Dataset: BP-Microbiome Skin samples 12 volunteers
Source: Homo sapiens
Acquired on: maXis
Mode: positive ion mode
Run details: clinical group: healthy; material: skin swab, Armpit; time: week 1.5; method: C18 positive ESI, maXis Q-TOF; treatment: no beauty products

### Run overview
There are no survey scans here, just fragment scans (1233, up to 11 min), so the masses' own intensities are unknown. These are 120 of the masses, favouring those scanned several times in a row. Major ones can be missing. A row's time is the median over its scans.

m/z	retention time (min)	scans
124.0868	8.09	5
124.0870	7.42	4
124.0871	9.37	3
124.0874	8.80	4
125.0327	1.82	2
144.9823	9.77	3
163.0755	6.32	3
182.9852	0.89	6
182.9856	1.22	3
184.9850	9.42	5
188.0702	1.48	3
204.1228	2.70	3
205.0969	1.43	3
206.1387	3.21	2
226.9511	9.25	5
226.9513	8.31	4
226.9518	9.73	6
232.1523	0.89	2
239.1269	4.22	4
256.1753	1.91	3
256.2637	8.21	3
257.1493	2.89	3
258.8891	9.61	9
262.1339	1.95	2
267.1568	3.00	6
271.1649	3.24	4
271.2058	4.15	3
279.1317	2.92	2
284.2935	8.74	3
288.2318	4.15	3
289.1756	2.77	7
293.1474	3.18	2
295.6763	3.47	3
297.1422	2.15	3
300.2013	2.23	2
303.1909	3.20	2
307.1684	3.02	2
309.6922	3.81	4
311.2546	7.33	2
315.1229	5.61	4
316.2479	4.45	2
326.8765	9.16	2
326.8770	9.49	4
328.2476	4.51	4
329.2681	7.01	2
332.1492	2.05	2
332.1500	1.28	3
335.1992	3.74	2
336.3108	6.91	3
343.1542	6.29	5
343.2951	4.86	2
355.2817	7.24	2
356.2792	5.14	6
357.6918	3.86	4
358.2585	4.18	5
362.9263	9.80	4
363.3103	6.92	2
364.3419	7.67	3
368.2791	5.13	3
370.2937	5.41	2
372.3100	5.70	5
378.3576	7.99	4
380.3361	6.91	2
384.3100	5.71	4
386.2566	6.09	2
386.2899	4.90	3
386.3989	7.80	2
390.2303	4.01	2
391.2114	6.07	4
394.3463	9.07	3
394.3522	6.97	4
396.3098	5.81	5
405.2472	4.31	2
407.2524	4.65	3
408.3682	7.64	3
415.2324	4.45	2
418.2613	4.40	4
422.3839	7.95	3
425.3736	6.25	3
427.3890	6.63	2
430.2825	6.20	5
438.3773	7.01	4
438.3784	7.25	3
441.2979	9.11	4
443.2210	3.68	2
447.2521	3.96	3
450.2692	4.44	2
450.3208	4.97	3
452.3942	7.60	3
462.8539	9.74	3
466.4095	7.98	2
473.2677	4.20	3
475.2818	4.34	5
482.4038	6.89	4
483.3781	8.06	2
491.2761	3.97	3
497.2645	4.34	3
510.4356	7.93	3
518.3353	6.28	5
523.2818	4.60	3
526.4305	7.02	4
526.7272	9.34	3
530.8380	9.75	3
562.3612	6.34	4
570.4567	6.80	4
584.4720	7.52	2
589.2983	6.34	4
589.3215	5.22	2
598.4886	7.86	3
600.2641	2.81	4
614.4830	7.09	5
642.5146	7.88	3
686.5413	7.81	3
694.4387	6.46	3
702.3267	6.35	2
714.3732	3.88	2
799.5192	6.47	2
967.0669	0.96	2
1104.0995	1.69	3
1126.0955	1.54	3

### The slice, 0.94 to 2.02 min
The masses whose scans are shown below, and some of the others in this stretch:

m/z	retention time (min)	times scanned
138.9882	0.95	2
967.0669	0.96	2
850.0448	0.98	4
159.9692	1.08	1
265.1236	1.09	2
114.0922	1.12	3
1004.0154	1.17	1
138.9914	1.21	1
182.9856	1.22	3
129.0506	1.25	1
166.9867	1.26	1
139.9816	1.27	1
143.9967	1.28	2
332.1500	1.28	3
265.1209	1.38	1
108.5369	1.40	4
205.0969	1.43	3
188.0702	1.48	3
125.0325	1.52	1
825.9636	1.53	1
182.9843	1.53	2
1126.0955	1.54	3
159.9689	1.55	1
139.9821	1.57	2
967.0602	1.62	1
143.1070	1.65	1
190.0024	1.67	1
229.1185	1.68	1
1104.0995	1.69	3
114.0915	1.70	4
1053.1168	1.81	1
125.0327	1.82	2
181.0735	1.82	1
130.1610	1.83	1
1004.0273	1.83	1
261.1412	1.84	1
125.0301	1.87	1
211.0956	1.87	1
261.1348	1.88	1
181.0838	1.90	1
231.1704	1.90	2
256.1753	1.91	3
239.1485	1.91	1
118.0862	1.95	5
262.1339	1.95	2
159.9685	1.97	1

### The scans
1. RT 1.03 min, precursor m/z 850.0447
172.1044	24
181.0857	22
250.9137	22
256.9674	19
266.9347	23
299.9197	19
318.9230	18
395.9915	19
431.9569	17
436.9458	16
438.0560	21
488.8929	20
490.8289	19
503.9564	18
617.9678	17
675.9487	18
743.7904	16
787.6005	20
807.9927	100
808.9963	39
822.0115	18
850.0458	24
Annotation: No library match. No formula scored well. Mass differences fit C2H4 to 822.0115, C3H6 to 807.9927.

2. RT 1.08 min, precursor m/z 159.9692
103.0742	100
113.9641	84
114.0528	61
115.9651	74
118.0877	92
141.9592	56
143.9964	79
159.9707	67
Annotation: Tentative composition C4H2NO4S+. This scan alone may not settle the call. Some main peaks are unassigned, so the spectrum may be mixed.

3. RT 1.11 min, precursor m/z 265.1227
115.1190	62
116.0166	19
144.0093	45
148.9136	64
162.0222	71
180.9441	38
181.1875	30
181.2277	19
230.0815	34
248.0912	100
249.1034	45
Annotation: Tentative composition C10H21N2O4S+. This scan alone may not settle the call. Some main peaks are unassigned, so the spectrum may be mixed.

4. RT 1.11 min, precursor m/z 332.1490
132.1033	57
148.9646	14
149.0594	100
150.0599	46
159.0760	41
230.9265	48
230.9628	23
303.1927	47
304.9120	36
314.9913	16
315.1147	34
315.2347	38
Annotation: Tentative composition C18H22NO5+. This scan alone may not settle the call. Some main peaks are unassigned, so the spectrum may be mixed.

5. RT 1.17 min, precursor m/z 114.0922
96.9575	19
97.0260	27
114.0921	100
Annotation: Ion formula C6H12NO+; adduct and structure open. This scan alone may not settle the call.

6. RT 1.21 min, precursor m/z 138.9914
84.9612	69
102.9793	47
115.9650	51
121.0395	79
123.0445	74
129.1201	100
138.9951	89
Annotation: Reads as inorganic or metal-containing ion. This scan alone may not settle the call. Estimated probability 0.78.

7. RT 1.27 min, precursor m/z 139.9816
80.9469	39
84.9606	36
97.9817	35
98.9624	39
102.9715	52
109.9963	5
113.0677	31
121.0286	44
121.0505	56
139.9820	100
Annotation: Reads as inorganic or metal-containing ion. This scan alone may not settle the call. Estimated probability 0.72.

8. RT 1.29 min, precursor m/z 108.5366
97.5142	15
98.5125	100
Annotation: Reads as inorganic or metal-containing ion. This scan alone may not settle the call. Estimated probability 0.60.

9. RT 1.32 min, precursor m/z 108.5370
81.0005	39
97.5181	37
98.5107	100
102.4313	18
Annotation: Reads as inorganic or metal-containing ion. This scan alone may not settle the call. Estimated probability 0.78.

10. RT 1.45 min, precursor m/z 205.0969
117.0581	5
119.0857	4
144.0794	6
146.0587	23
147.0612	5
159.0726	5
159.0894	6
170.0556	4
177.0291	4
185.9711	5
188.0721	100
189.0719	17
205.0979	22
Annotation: Likely Tryptophan, NC(Cc1c[nH]c2ccccc12)C(=O)O (C11H12N2O2, [M+H]+). This scan alone may not settle the call. Estimated probability 0.87.
Chance of each structure for C11H12N2O2 [M+H]+: Tryptophan, NC(Cc1c[nH]c2ccccc12)C(=O)O 0.87; none of these 0.13
Peak assignments: 205.0979 = precursor; 188.0721 = C11H10NO2+; 146.0587 = C9H8NO+; 144.0794 = C10H10N+

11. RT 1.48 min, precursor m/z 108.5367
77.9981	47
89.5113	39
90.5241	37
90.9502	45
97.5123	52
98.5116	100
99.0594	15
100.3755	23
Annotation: Reads as inorganic or metal-containing ion. This scan alone may not settle the call. Estimated probability 0.58.

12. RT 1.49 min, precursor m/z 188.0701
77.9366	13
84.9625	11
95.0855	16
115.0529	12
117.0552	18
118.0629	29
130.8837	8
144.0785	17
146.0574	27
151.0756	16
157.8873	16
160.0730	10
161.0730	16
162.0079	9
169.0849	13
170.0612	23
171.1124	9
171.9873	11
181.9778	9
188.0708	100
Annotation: Elutes with scan 10, and together they fit one molecule, C11H12N2O2, as [M+H]+ there and [M+H-NH3]+ here. That would make the ion C11H10NO2+.

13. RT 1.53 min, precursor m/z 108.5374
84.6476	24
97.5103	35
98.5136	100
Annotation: Reads as inorganic or metal-containing ion. This scan alone may not settle the call. Estimated probability 0.53.

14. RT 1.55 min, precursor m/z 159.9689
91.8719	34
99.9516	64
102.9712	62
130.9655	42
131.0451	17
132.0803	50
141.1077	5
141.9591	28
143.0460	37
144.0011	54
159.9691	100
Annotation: Tentative composition C4H2NO4S+. This scan alone may not settle the call. Some main peaks are unassigned, so the spectrum may be mixed.

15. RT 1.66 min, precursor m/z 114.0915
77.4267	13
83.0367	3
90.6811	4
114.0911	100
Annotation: Ion formula C6H12NO+; adduct and structure open. This scan alone may not settle the call.

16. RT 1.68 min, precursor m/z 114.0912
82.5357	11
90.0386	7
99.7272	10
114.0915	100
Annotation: Tentative composition C6H12NO+. This scan alone may not settle the call.

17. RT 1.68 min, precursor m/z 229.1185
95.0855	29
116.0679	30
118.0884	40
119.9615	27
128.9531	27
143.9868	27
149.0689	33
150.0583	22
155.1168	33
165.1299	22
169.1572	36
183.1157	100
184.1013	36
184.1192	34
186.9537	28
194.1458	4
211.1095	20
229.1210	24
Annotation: Ion formula C10H17N2O4+; adduct and structure open. This scan alone may not settle the call. Some main peaks are unassigned, so the spectrum may be mixed.

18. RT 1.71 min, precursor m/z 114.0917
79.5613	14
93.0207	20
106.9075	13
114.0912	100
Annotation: Tentative composition C6H12NO+. This scan alone may not settle the call.

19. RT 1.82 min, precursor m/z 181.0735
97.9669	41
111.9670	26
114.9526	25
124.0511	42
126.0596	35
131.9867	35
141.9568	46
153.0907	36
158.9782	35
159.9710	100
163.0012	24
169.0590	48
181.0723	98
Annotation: Reads as inorganic or metal-containing ion. This scan alone may not settle the call. Estimated probability 0.77.

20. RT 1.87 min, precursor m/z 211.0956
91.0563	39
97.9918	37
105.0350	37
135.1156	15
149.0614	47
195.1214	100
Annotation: Tentative composition C11H15O4+. This scan alone may not settle the call. Some main peaks are unassigned, so the spectrum may be mixed.

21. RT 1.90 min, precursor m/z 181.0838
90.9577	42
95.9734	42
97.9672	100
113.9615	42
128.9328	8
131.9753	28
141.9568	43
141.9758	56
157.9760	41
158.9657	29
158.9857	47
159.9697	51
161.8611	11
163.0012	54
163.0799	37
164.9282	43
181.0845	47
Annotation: Tentative composition C8H14NaO3+. Another ion of the same compound would help confirm this. Some main peaks are unassigned, so the spectrum may be mixed.

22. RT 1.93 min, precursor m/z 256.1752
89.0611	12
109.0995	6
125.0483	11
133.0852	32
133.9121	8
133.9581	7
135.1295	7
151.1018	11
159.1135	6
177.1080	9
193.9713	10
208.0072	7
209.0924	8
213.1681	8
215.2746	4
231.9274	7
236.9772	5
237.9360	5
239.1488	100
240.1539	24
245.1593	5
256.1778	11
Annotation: Likely pentaethylene glycol, OCCOCCOCCOCCOCCO (C10H22O6, [M+NH4]+). This scan alone may not settle the call. Estimated probability 0.82.
Chance of each structure for C10H22O6 [M+NH4]+: pentaethylene glycol, OCCOCCOCCOCCOCCO 0.82; none of these 0.18
Peak assignments: 256.1778 = precursor; 239.1488 = C10H23O6+; 133.0852 = C6H13O3+ (*CCOCCOCCO)

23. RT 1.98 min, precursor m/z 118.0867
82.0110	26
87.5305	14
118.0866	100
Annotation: Tentative composition C5H12NO2+. This scan alone may not settle the call.

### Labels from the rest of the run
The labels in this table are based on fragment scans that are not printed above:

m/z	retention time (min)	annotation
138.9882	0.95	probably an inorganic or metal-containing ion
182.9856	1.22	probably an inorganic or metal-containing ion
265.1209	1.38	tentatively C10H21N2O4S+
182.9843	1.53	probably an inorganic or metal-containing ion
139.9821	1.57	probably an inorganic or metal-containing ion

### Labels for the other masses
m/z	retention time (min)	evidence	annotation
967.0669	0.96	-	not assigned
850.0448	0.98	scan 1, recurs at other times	not assigned (perhaps background, or a peak's tail)
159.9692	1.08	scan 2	tentatively C4H2NO4S+ (the spectrum may be mixed)
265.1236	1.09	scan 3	tentatively C10H21N2O4S+ (the spectrum may be mixed)
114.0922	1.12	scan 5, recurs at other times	probably C6H12NO+ (perhaps background, or a peak's tail)
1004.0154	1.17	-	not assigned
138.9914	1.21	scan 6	probably an inorganic or metal-containing ion
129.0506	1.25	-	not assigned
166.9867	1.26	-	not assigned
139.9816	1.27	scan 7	probably an inorganic or metal-containing ion
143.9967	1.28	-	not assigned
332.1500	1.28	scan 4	tentatively C18H22NO5+ (the spectrum may be mixed)
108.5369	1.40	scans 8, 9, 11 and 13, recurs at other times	probably an inorganic or metal-containing ion (perhaps background, or a peak's tail)
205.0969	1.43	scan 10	likely Tryptophan, C11H12N2O2 [M+H]+
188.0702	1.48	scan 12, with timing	probably [M+H-NH3]+ of the molecule that gives 205.0969 (likely Tryptophan)
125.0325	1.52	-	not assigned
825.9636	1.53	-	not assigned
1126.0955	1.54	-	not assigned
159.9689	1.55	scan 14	tentatively C4H2NO4S+ (the spectrum may be mixed)
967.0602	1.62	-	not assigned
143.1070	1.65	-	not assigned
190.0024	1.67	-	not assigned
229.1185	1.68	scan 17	probably C10H17N2O4+ (the spectrum may be mixed)
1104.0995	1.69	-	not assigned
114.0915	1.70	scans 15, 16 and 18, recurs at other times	probably C6H12NO+ (perhaps background, or a peak's tail)
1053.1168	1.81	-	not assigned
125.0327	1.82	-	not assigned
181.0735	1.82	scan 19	probably an inorganic or metal-containing ion
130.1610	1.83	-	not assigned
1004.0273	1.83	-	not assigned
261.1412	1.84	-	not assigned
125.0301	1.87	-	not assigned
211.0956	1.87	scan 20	tentatively C11H15O4+ (the spectrum may be mixed)
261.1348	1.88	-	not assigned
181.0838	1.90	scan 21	tentatively C8H14NaO3+ (the spectrum may be mixed)
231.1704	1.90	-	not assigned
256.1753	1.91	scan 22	likely pentaethylene glycol, C10H22O6 [M+NH4]+, usually a lab contaminant
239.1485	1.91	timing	probably [M+H]+ of the molecule that gives 256.1753 (likely pentaethylene glycol), usually a lab contaminant
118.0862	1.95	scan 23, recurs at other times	tentatively C5H12NO2+ (perhaps background, or a peak's tail)
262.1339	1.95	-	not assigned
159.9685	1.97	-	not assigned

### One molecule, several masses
- At 1.43 min, 2 masses probably come from one molecule, likely Tryptophan (C11H12N2O2): 205.0969 [M+H]+ and 188.0702 [M+H-NH3]+.
- At 1.91 min, 2 masses probably come from one molecule, likely pentaethylene glycol (C10H22O6), usually a lab contaminant: 256.1753 [M+NH4]+ and 239.1485 [M+H]+.